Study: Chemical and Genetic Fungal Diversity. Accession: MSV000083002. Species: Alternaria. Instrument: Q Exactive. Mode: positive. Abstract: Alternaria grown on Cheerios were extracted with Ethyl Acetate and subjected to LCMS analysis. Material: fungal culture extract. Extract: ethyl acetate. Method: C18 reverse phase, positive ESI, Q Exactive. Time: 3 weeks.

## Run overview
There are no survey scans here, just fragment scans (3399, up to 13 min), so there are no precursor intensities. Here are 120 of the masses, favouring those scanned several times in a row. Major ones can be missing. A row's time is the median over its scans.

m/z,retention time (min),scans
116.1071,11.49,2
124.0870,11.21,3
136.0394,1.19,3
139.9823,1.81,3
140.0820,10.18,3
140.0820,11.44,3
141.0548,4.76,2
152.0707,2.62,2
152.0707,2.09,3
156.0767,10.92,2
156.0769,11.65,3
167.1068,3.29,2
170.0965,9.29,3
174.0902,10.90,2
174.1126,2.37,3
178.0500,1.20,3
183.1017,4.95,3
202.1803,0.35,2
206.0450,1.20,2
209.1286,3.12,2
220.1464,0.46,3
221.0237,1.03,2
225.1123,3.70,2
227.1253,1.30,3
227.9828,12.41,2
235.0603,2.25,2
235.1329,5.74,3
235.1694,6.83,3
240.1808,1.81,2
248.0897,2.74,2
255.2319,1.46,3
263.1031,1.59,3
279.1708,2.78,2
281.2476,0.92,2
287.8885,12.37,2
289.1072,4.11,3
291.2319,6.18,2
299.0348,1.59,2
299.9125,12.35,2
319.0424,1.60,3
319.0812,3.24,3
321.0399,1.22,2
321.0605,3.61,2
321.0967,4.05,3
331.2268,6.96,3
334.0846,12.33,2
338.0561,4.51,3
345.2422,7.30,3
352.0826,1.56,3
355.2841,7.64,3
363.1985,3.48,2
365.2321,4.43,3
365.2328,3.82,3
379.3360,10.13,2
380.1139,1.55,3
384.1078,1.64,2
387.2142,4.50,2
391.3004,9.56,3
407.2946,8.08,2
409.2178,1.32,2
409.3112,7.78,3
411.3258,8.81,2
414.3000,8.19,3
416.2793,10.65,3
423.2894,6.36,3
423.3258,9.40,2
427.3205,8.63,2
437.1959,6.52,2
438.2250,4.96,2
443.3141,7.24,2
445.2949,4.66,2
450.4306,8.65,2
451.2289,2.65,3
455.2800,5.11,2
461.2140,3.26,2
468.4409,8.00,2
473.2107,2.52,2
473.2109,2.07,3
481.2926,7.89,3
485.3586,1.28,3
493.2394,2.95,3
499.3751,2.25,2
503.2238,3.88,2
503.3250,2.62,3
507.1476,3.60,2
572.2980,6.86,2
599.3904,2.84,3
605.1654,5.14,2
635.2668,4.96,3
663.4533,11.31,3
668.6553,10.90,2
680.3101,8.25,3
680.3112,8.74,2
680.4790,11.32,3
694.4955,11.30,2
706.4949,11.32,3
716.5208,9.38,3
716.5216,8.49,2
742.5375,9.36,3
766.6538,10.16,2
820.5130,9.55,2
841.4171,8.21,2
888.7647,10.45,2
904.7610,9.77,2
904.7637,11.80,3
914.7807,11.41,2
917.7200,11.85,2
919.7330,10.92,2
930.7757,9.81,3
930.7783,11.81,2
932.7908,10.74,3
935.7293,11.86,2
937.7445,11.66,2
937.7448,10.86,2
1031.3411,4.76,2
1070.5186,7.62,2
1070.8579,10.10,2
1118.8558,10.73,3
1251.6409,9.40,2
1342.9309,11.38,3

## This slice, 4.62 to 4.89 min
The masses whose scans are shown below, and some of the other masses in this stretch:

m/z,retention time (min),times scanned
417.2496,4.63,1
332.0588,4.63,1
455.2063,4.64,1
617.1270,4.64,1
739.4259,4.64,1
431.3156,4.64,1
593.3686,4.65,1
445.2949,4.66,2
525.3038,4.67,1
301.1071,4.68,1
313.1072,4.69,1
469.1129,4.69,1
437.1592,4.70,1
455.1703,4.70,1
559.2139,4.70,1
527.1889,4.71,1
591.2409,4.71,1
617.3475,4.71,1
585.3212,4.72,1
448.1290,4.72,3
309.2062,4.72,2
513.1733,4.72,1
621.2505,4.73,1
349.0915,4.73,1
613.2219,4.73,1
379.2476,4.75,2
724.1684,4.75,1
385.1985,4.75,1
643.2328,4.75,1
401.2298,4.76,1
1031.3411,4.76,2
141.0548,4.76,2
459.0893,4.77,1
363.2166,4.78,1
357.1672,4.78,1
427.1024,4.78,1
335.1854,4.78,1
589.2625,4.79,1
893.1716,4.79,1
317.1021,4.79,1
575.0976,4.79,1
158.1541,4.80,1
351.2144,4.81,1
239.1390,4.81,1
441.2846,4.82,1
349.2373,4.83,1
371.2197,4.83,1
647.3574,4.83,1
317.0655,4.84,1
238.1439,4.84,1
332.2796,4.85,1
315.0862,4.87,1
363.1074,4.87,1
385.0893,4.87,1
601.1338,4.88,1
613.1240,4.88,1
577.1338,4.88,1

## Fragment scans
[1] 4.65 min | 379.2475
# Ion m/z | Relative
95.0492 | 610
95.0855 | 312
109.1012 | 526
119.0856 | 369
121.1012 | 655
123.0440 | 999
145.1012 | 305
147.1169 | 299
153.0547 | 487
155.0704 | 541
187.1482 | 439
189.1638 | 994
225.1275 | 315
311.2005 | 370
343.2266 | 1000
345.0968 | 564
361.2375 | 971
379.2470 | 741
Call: Composition C22H35O5+; not identified further.
Annotated peaks:
- 379.2470: precursor
- 361.2375: C22H33O4+ loss of H2O
- 343.2266: C22H31O3+ loss of 2 H2O
- 311.2005: C21H27O2+
- 189.1638: C14H21+ loss of C8H14O5
- 187.1482: C14H19+ loss of C8H16O5
- 155.0704: C8H11O3+
- 153.0547: C8H9O3+
- 147.1169: C11H15+
- 145.1012: C11H13+
- 123.0440: C7H7O2+
- 121.1012: C9H13+
- 119.0856: C9H11+
- 109.1012: C8H13+
- 95.0855: C7H11+
- 95.0492: C6H7O+

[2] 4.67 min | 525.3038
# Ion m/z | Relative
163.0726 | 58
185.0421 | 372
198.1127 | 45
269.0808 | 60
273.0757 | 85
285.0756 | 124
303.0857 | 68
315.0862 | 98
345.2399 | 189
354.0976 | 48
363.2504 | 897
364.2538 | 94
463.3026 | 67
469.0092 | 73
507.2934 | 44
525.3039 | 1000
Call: Ion C26H46NaO9+, likely [M+Na]+ of C26H46O9; structure open.
Annotated peaks:
- 525.3039: precursor
- 507.2934: C26H44NaO8+ loss of H2O
- 463.3026: C25H44NaO6+ loss of CH2O3
- 363.2504: C20H36NaO4+ loss of C6H10O5
- 345.2399: C20H34NaO3+ loss of C6H12O6
- 185.0421: C6H10NaO5+
- 163.0726: C8H12NaO2+

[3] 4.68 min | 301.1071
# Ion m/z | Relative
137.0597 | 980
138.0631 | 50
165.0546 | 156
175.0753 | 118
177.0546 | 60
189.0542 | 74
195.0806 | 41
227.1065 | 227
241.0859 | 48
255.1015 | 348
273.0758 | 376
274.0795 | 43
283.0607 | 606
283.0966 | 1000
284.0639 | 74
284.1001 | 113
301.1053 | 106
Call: Ion C17H17O5+, likely [M+H]+ of C17H16O5; structure open.
Structure candidates for C17H16O5 [M+H]+, most likely first:
- Variabilin, COc1ccc2c(c1)OCC1(O)c3ccc(OC)cc3OC21: 21%
- something else: 79%
Annotated peaks:
- 301.1053: precursor
- 283.0966: C17H15O4+ loss of H2O
- 273.0758: C15H13O5+ loss of C2H4
- 255.1015: C16H15O3+ loss of CH2O2
- 241.0859: C15H13O3+ loss of C2H4O2
- 227.1065: C15H15O2+ loss of C2H2O3
- 195.0806: C14H11O+ loss of C3H6O4
- 189.0542: C11H9O3+ loss of C6H8O2
- 177.0546: C10H9O3+ loss of C7H8O2
- 175.0753: C11H11O2+ loss of C6H6O3
- 165.0546: C9H9O3+ loss of C8H8O2
- 137.0597: C8H9O2+ loss of C9H8O3

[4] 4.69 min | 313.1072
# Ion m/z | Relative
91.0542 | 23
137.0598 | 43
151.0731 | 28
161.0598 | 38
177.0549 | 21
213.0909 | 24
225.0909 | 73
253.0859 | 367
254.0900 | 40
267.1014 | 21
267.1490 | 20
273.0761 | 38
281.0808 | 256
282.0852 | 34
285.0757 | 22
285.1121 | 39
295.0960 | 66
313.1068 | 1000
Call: Composition C18H17O5+; not identified further.
Annotated peaks:
- 313.1068: precursor
- 295.0960: C18H15O4+ loss of H2O
- 285.1121: C17H17O4+ loss of CO
- 285.0757: C16H13O5+ loss of C2H4
- 281.0808: C17H13O4+ loss of CH4O
- 273.0761: C15H13O5+ loss of C3H4
- 267.1014: C17H15O3+ loss of CH2O2
- 253.0859: C16H13O3+ loss of C2H4O2
- 225.0909: C15H13O2+ loss of C3H4O3
- 213.0909: C14H13O2+ loss of C4H4O3
- 177.0549: C10H9O3+ loss of C8H8O2
- 161.0598: C10H9O2+ loss of C8H8O3
- 137.0598: C8H9O2+ loss of C10H8O3
- 91.0542: C7H7+

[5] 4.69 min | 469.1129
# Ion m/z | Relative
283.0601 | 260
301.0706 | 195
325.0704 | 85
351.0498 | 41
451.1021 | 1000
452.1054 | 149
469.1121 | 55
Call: Composition C24H21O10+; not identified further.
Annotated peaks:
- 469.1121: precursor
- 451.1021: C24H19O9+ loss of H2O
- 351.0498: C19H11O7+ loss of C5H10O3
- 325.0704: C18H13O6+ loss of C6H8O4
- 301.0706: C16H13O6+ loss of C8H8O4
- 283.0601: C16H11O5+ loss of C8H10O5

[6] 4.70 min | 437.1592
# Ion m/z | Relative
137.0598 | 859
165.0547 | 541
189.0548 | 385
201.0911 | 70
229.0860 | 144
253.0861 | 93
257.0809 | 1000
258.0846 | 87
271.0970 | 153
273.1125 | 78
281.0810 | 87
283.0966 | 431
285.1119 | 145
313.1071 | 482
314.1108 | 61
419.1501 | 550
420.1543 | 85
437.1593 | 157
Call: Composition C25H25O7+; not identified further.
Annotated peaks:
- 437.1593: precursor
- 419.1501: C25H23O6+ loss of H2O
- 313.1071: C18H17O5+ loss of C7H8O2
- 285.1119: C17H17O4+ loss of C8H8O3
- 283.0966: C17H15O4+ loss of C8H10O3
- 281.0810: C17H13O4+ loss of C8H12O3
- 273.1125: C16H17O4+ loss of C9H8O3
- 271.0970: C16H15O4+ loss of C9H10O3
- 257.0809: C15H13O4+ loss of C10H12O3
- 253.0861: C16H13O3+ loss of C9H12O4
- 229.0860: C14H13O3+
- 201.0911: C13H13O2+
- 189.0548: C11H9O3+
- 165.0547: C9H9O3+
- 137.0598: C8H9O2+

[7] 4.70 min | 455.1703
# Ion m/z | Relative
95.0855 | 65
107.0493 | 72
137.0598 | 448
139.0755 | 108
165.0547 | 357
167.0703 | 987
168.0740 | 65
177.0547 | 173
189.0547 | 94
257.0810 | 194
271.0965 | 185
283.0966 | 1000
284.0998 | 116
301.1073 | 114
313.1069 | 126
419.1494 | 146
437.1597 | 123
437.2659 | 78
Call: Ion formula probably C25H27O8+.
Annotated peaks:
- 437.1597: C25H25O7+ loss of H2O
- 419.1494: C25H23O6+ loss of 2 H2O
- 313.1069: C18H17O5+ loss of C7H10O3
- 301.1073: C17H17O5+ loss of C8H10O3
- 283.0966: C17H15O4+ loss of C8H12O4
- 271.0965: C16H15O4+ loss of C9H12O4
- 257.0810: C15H13O4+ loss of C10H14O4
- 189.0547: C11H9O3+
- 177.0547: C10H9O3+
- 167.0703: C9H11O3+
- 165.0547: C9H9O3+
- 139.0755: C8H11O2+
- 137.0598: C8H9O2+
- 107.0493: C7H7O+
- 95.0855: C7H11+

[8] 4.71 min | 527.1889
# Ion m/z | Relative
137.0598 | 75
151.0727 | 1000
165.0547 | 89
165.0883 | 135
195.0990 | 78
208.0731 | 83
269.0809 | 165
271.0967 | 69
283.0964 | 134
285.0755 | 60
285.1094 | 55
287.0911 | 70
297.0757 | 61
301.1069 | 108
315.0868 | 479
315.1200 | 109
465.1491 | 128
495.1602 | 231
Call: Formula candidates: C26H32NaO10+, score 0.34. Small ions: 137.0598 C8H9O2+.

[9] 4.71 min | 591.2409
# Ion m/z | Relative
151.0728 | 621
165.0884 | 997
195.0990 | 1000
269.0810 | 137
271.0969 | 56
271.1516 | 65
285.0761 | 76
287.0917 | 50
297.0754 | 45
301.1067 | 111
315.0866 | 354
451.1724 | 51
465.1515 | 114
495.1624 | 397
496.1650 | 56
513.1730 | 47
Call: No confident match or formula.

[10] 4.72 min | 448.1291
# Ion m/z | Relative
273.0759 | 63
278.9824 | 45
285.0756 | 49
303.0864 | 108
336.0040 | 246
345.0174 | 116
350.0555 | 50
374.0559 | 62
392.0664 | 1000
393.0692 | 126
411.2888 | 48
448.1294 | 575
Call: Likely metal adduct ion.

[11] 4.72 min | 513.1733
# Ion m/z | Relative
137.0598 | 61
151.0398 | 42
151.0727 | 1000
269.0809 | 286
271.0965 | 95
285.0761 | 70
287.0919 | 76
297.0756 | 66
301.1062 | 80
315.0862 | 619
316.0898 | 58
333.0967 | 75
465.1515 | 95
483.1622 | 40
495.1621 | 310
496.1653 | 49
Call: Ion formula probably C25H30NaO10+.
Annotated peaks:
- 495.1621: C25H28NaO9+ loss of H2O
- 483.1622: C24H28NaO9+ loss of CH2O
- 465.1515: C24H26NaO8+ loss of CH4O2
- 333.0967: C17H17O7+ loss of C8H13NaO3
- 315.0862: C17H15O6+ loss of C8H15NaO4
- 301.1062: C17H17O5+
- 297.0756: C17H13O5+
- 287.0919: C16H15O5+
- 285.0761: C16H13O5+
- 271.0965: C16H15O4+
- 269.0809: C16H13O4+
- 151.0727: C7H12NaO2+
- 151.0398: C8H7O3+
- 137.0598: C8H9O2+

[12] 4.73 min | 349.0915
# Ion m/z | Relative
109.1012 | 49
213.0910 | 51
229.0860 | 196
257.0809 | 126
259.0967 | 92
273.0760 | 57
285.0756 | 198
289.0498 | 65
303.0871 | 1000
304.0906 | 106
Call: Ion C17H17O8+, likely [M+H]+ of C17H16O8; structure open.
Annotated peaks:
- 303.0871: C16H15O6+ loss of CH2O2
- 285.0756: C16H13O5+ loss of CH2O2 + H2O
- 273.0760: C15H13O5+ loss of C2H4O3
- 259.0967: C15H15O4+ loss of C2H2O4
- 257.0809: C15H13O4+ loss of C2H4O4
- 229.0860: C14H13O3+ loss of C3H4O5
- 213.0910: C14H13O2+ loss of C3H4O6

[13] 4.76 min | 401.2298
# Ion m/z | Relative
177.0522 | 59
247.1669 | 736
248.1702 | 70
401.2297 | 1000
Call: Ion C22H34NaO5+, likely [M+Na]+ of C22H34O5; structure open.
Structure candidates for C22H34O5 [M+Na]+, most likely first:
- Tricycloalternarene 7b, COC1CCC2=C(CC3C(C(C)CCC(O)C(C)(C)O)=CCC3(C)O2)C1=O: 9%
- Tricycloalternarene 7a, COC1CCC(=O)C2=C1OC1(C)CC=C(C(C)CCC(O)C(C)(C)O)C1C2: 7%
- something else: 84%
Annotated peaks:
- 401.2297: precursor
- 247.1669: C14H24NaO2+ loss of C8H10O3
- 177.0522: C8H10NaO3+

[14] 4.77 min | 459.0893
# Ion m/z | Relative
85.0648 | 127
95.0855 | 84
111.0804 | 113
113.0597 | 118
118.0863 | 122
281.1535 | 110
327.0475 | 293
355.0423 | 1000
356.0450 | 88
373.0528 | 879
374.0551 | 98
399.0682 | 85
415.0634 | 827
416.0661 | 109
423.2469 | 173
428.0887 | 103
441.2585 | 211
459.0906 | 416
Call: Ion formula probably C20H20NaO11+.
Annotated peaks:
- 459.0906: precursor
- 415.0634: C18H16NaO10+ loss of C2H4O
- 399.0682: C18H16NaO9+ loss of C2H4O2
- 373.0528: C16H14NaO9+ loss of C4H6O2
- 355.0423: C16H12NaO8+ loss of C4H8O3
- 327.0475: C15H12NaO7+ loss of C5H8O4
- 113.0597: C6H9O2+
- 111.0804: C7H11O+
- 95.0855: C7H11+
- 85.0648: C5H9O+

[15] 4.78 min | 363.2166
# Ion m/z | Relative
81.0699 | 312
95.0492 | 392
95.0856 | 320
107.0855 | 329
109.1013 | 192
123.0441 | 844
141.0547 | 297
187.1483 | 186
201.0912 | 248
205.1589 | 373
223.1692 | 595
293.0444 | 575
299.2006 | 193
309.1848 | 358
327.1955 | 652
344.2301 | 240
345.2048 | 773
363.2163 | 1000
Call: Ion C21H31O5+, likely [M+H]+ of C21H30O5; structure open.
Structure candidates for C21H30O5 [M+H]+, most likely first:
- Tricycloalternarene K, CC(CCCC(C)C1=CCC2(C)OC3=C(CC12)C(=O)CCC3O)C(=O)O: 8%
- CC(CCCC(C)C1=CCC2(C)OC3=C(CC12)C(=O)C(O)CC3)C(=O)O: 4%
- CC(C=O)=CCCC(C)C1=CCC(C)(O)C1CC1=C(O)CCC(O)C1=O: 3%
- something else: 85%
Annotated peaks:
- 363.2163: precursor
- 327.1955: C21H27O3+ loss of 2 H2O
- 309.1848: C21H25O2+ loss of 3 H2O
- 299.2006: C20H27O2+ loss of CH2O2 + H2O
- 223.1692: C14H23O2+ loss of C7H8O3
- 205.1589: C14H21O+ loss of C7H10O4
- 201.0912: C13H13O2+ loss of C8H18O3
- 187.1483: C14H19+ loss of C7H12O5
- 141.0547: C7H9O3+
- 123.0441: C7H7O2+
- 109.1013: C8H13+
- 107.0855: C8H11+
- 95.0856: C7H11+
- 95.0492: C6H7O+
- 81.0699: C6H9+

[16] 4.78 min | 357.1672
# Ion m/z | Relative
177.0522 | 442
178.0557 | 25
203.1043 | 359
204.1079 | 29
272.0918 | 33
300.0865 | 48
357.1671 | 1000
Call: Ion C19H26NaO5+, likely [M+Na]+ of C19H26O5; structure open.
Annotated peaks:
- 357.1671: precursor
- 203.1043: C11H16NaO2+ loss of C8H10O3
- 177.0522: C8H10NaO3+ loss of C11H16O2

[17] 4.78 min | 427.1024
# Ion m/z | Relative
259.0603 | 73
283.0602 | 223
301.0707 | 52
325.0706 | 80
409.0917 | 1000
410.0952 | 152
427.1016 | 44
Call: Composition C22H19O9+; not identified further.
Annotated peaks:
- 427.1016: precursor
- 409.0917: C22H17O8+ loss of H2O
- 325.0706: C18H13O6+ loss of C4H6O3
- 301.0707: C16H13O6+ loss of C6H6O3
- 283.0602: C16H11O5+ loss of C6H8O4
- 259.0603: C14H11O5+ loss of C8H8O4

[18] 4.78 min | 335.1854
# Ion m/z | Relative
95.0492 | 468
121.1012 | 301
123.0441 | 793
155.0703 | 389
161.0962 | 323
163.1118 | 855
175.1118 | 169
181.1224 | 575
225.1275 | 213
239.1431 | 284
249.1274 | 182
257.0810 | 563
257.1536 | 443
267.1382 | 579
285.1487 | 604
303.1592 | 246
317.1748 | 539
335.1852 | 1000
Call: Elutes with scan 16, and the two masses fit one molecule, C19H26O5, as [M+Na]+ there and [M+H]+ here. So this ion is probably C19H27O5+.
Annotated peaks:
- 335.1852: precursor
- 317.1748: C19H25O4+ loss of H2O
- 303.1592: C18H23O4+ loss of CH4O
- 285.1487: C18H21O3+
- 267.1382: C18H19O2+
- 257.1536: C17H21O2+ loss of C2H6O3
- 249.1274: C18H17O+
- 239.1431: C17H19O+
- 225.1275: C16H17O+
- 181.1224: C11H17O2+ loss of C8H10O3
- 175.1118: C12H15O+ loss of C7H12O4
- 163.1118: C11H15O+ loss of C8H12O4
- 161.0962: C11H13O+ loss of C8H14O4
- 155.0703: C8H11O3+ loss of C11H16O2
- 123.0441: C7H7O2+
- 121.1012: C9H13+
- 95.0492: C6H7O+

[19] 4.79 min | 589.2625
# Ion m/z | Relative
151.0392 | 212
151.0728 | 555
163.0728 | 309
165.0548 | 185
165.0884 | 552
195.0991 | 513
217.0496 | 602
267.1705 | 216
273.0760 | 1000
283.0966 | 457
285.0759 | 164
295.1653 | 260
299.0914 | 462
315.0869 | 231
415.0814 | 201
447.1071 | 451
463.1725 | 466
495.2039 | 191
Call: Unknown.

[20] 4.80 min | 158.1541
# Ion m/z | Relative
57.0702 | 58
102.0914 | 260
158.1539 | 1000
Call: Ion C9H20NO+, likely [M+H]+ of C9H19NO; structure open.
Annotated peaks:
- 158.1539: precursor
- 102.0914: C5H12NO+ loss of C4H8
- 57.0702: C4H9+ loss of C5H11NO

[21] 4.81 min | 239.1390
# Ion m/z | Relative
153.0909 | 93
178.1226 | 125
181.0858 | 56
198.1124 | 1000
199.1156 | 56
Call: Ion formula probably C12H19N2O3+.
Annotated peaks:
- 198.1124: C10H16NO3+ loss of C2H3N
- 181.0858: C10H13O3+ loss of C2H6N2
- 178.1226: C11H16NO+ loss of CH3NO2
- 153.0909: C9H13O2+ loss of C3H6N2O

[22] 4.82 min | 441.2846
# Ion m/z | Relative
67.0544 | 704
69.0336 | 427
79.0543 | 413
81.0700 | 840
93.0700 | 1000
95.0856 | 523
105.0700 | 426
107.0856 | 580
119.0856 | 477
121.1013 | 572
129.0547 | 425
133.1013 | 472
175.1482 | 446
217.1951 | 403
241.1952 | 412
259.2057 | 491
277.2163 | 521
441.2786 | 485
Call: Ion C24H41O7+, likely [M+H]+ of C24H40O7; structure open.
Annotated peaks:
- 277.2163: C18H29O2+ loss of C6H12O5
- 259.2057: C18H27O+ loss of C6H14O6
- 241.1952: C18H25+
- 217.1951: C16H25+
- 175.1482: C13H19+
- 133.1013: C10H13+
- 129.0547: C6H9O3+
- 121.1013: C9H13+
- 119.0856: C9H11+
- 107.0856: C8H11+
- 105.0700: C8H9+
- 95.0856: C7H11+
- 93.0700: C7H9+
- 81.0700: C6H9+
- 79.0543: C6H7+
- 69.0336: C4H5O+
- 67.0544: C5H7+

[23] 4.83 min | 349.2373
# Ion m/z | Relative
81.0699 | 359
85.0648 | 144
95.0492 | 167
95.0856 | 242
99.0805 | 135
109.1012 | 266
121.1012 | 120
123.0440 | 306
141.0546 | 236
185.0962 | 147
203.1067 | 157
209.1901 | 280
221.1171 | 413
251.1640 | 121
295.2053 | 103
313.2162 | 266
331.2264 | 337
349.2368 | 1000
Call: Composition C21H33O4+; not identified further. Class: Prenol lipids.
Annotated peaks:
- 349.2368: precursor
- 331.2264: C21H31O3+ loss of H2O
- 313.2162: C21H29O2+ loss of 2 H2O
- 295.2053: C21H27O+ loss of 3 H2O
- 251.1640: C15H23O3+ loss of C6H10O
- 221.1171: C13H17O3+ loss of C8H16O
- 209.1901: C14H25O+ loss of C7H8O3
- 203.1067: C13H15O2+ loss of C8H18O2
- 185.0962: C13H13O+
- 141.0546: C7H9O3+
- 123.0440: C7H7O2+
- 121.1012: C9H13+
- 109.1012: C8H13+
- 99.0805: C6H11O+
- 95.0856: C7H11+
- 95.0492: C6H7O+
- 85.0648: C5H9O+
- 81.0699: C6H9+

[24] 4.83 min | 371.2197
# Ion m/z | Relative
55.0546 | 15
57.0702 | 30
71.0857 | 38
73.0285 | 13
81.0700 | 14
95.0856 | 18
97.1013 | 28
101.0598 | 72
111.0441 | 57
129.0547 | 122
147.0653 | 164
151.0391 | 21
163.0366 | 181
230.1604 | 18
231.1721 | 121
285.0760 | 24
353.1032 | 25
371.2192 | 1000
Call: Ion C21H32NaO4+, likely [M+Na]+ of C21H32O4; structure open.
Annotated peaks:
- 371.2192: precursor
- 231.1721: C14H24NaO+ loss of C7H8O3
- 163.0366: C7H8NaO3+
- 151.0391: C8H7O3+
- 147.0653: C6H11O4+
- 129.0547: C6H9O3+
- 111.0441: C6H7O2+
- 101.0598: C5H9O2+
- 97.1013: C7H13+
- 95.0856: C7H11+
- 81.0700: C6H9+
- 73.0285: C3H5O2+
- 71.0857: C5H11+
- 57.0702: C4H9+
- 55.0546: C4H7+

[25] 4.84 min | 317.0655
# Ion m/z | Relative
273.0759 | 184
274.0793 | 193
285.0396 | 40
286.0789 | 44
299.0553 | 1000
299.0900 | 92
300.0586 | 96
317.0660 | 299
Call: Composition C16H13O7+; not identified further.
Annotated peaks:
- 317.0660: precursor
- 299.0553: C16H11O6+ loss of H2O
- 285.0396: C15H9O6+ loss of CH4O
- 273.0759: C15H13O5+ loss of CO2

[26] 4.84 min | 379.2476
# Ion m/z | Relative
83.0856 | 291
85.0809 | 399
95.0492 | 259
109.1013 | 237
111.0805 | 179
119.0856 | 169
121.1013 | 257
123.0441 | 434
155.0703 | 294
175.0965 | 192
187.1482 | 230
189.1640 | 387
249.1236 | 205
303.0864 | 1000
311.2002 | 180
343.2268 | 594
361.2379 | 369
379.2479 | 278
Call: Comes out with scan 13, and together they fit one molecule, C22H34O5, as [M+Na]+ there and [M+H]+ here. So this ion is probably C22H35O5+.
Annotated peaks:
- 379.2479: precursor
- 361.2379: C22H33O4+ loss of H2O
- 343.2268: C22H31O3+ loss of 2 H2O
- 311.2002: C21H27O2+
- 189.1640: C14H21+ loss of C8H14O5
- 187.1482: C14H19+ loss of C8H16O5
- 175.0965: C8H15O4+
- 155.0703: C8H11O3+
- 123.0441: C7H7O2+
- 121.1013: C9H13+
- 119.0856: C9H11+
- 111.0805: C7H11O+
- 109.1013: C8H13+
- 95.0492: C6H7O+
- 83.0856: C6H11+

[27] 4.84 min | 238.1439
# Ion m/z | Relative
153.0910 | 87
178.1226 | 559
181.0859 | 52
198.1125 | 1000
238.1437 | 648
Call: Composition C13H20NO3+; not identified further.
Annotated peaks:
- 238.1437: precursor
- 198.1125: C10H16NO3+ loss of C3H4
- 181.0859: C10H13O3+ loss of C3H7N
- 178.1226: C11H16NO+ loss of C2H4O2
- 153.0910: C9H13O2+ loss of C4H7NO

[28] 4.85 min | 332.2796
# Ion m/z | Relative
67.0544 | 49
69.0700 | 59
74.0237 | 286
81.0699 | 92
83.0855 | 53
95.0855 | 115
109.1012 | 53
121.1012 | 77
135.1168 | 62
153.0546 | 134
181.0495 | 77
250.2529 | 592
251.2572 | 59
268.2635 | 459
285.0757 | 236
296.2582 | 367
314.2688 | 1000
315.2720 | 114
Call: Ion C18H38NO4+, likely [M+H]+ of C18H37NO4; structure open. Class: Fatty Acyls.
Structure candidates for C18H37NO4 [M+H]+, most likely first:
- Simplifungin, CCCCCCC(O)CCCCCCCCC(O)C(N)C(=O)O: 10%
- CCCCCCCCCCCCCC(O)CC(O)C(N)C(=O)O (in silico): 3%
- something else: 87%
Annotated peaks:
- 314.2688: C18H36NO3+ loss of H2O
- 296.2582: C18H34NO2+ loss of 2 H2O
- 268.2635: C17H34NO+ loss of CH2O2 + H2O
- 250.2529: C17H32N+
- 135.1168: C10H15+
- 121.1012: C9H13+
- 109.1012: C8H13+
- 95.0855: C7H11+
- 83.0855: C6H11+
- 81.0699: C6H9+
- 74.0237: C2H4NO2+
- 69.0700: C5H9+
- 67.0544: C5H7+

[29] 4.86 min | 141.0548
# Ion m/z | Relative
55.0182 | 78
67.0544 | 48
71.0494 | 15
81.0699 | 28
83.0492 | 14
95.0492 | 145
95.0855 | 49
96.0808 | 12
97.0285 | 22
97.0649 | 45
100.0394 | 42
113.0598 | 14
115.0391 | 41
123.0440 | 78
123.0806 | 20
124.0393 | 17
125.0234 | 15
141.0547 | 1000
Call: Composition C7H9O3+; not identified further.
Annotated peaks:
- 141.0547: precursor
- 125.0234: C6H5O3+ loss of CH4
- 123.0440: C7H7O2+ loss of H2O
- 115.0391: C5H7O3+ loss of C2H2
- 113.0598: C6H9O2+ loss of CO
- 97.0649: C6H9O+ loss of CO2
- 97.0285: C5H5O2+ loss of C2H4O
- 95.0492: C6H7O+ loss of CH2O2
- 83.0492: C5H7O+ loss of C2H2O2
- 71.0494: C4H7O+ loss of C3H2O2
- 67.0544: C5H7+ loss of C2H2O3
- 55.0182: C3H3O+ loss of C4H6O2

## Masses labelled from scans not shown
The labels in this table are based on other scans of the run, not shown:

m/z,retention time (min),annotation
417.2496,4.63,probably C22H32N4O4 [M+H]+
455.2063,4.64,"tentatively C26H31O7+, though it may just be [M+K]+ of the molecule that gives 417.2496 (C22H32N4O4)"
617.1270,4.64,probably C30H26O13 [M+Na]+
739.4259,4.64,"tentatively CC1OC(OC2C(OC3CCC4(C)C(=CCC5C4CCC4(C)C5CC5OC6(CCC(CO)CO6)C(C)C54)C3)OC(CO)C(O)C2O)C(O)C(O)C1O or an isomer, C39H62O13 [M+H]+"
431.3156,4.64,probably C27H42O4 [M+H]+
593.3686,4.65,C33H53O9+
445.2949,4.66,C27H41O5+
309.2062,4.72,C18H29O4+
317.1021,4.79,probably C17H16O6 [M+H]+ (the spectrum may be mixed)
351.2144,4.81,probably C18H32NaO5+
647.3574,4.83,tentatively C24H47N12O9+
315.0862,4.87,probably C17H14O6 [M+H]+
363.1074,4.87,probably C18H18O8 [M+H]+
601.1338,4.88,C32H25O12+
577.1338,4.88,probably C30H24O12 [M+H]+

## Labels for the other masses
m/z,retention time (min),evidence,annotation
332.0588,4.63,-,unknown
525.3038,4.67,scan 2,probably C26H46O9 [M+Na]+
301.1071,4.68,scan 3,probably C17H16O5 [M+H]+
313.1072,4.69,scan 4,C18H17O5+
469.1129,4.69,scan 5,C24H21O10+
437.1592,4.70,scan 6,C25H25O7+
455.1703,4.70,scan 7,tentatively C25H27O8+
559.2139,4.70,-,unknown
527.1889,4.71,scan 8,unknown
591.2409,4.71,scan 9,unknown
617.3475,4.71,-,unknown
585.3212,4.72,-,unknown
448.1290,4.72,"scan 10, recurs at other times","probably a metal adduct ion (perhaps background, or a peak's tail)"
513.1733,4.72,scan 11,tentatively C25H30NaO10+
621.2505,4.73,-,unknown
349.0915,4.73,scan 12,probably C17H16O8 [M+H]+
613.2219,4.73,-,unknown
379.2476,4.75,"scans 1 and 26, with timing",probably [M+H]+ of the molecule that gives 401.2298 (C22H34O5)
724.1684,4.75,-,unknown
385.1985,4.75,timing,probably [M+Na]+ of the molecule that gives 363.2166 (C21H30O5)
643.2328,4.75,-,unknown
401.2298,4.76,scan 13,probably C22H34O5 [M+Na]+
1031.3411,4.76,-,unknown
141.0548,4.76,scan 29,C7H9O3+
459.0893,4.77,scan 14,tentatively C20H20NaO11+
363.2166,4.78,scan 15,probably C21H30O5 [M+H]+
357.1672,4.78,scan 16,probably C19H26O5 [M+Na]+
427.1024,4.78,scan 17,C22H19O9+
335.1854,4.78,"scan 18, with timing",probably [M+H]+ of the molecule that gives 357.1672 (C19H26O5)
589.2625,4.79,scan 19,unknown
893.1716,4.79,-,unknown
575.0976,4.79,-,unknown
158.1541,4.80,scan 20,probably C9H19NO [M+H]+
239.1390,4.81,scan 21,tentatively C12H19N2O3+
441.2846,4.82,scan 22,probably C24H40O7 [M+H]+
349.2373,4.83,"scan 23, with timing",probably [M+H]+ of the molecule that gives 371.2197 (C21H32O4)
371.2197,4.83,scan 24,probably C21H32O4 [M+Na]+
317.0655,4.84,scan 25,C16H13O7+
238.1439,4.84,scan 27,C13H20NO3+
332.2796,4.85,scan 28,probably C18H37NO4 [M+H]+
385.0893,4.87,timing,probably [M+Na]+ of the molecule that gives 363.1074 (C18H18O8)
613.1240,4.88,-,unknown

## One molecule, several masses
- At 4.76 min, 2 masses probably come from one molecule, C22H34O5: 401.2298 [M+Na]+ and 379.2476 [M+H]+.
- At 4.78 min, 2 masses probably come from one molecule, C21H30O5: 363.2166 [M+H]+ and 385.1985 [M+Na]+.
- At 4.78 min, 2 masses probably come from one molecule, C19H26O5: 357.1672 [M+Na]+ and 335.1854 [M+H]+.
- At 4.83 min, 2 masses probably come from one molecule, C21H32O4: 371.2197 [M+Na]+ and 349.2373 [M+H]+.
- At 4.87 min, 2 masses probably come from one molecule, C18H18O8: 363.1074 [M+H]+ and 385.0893 [M+Na]+.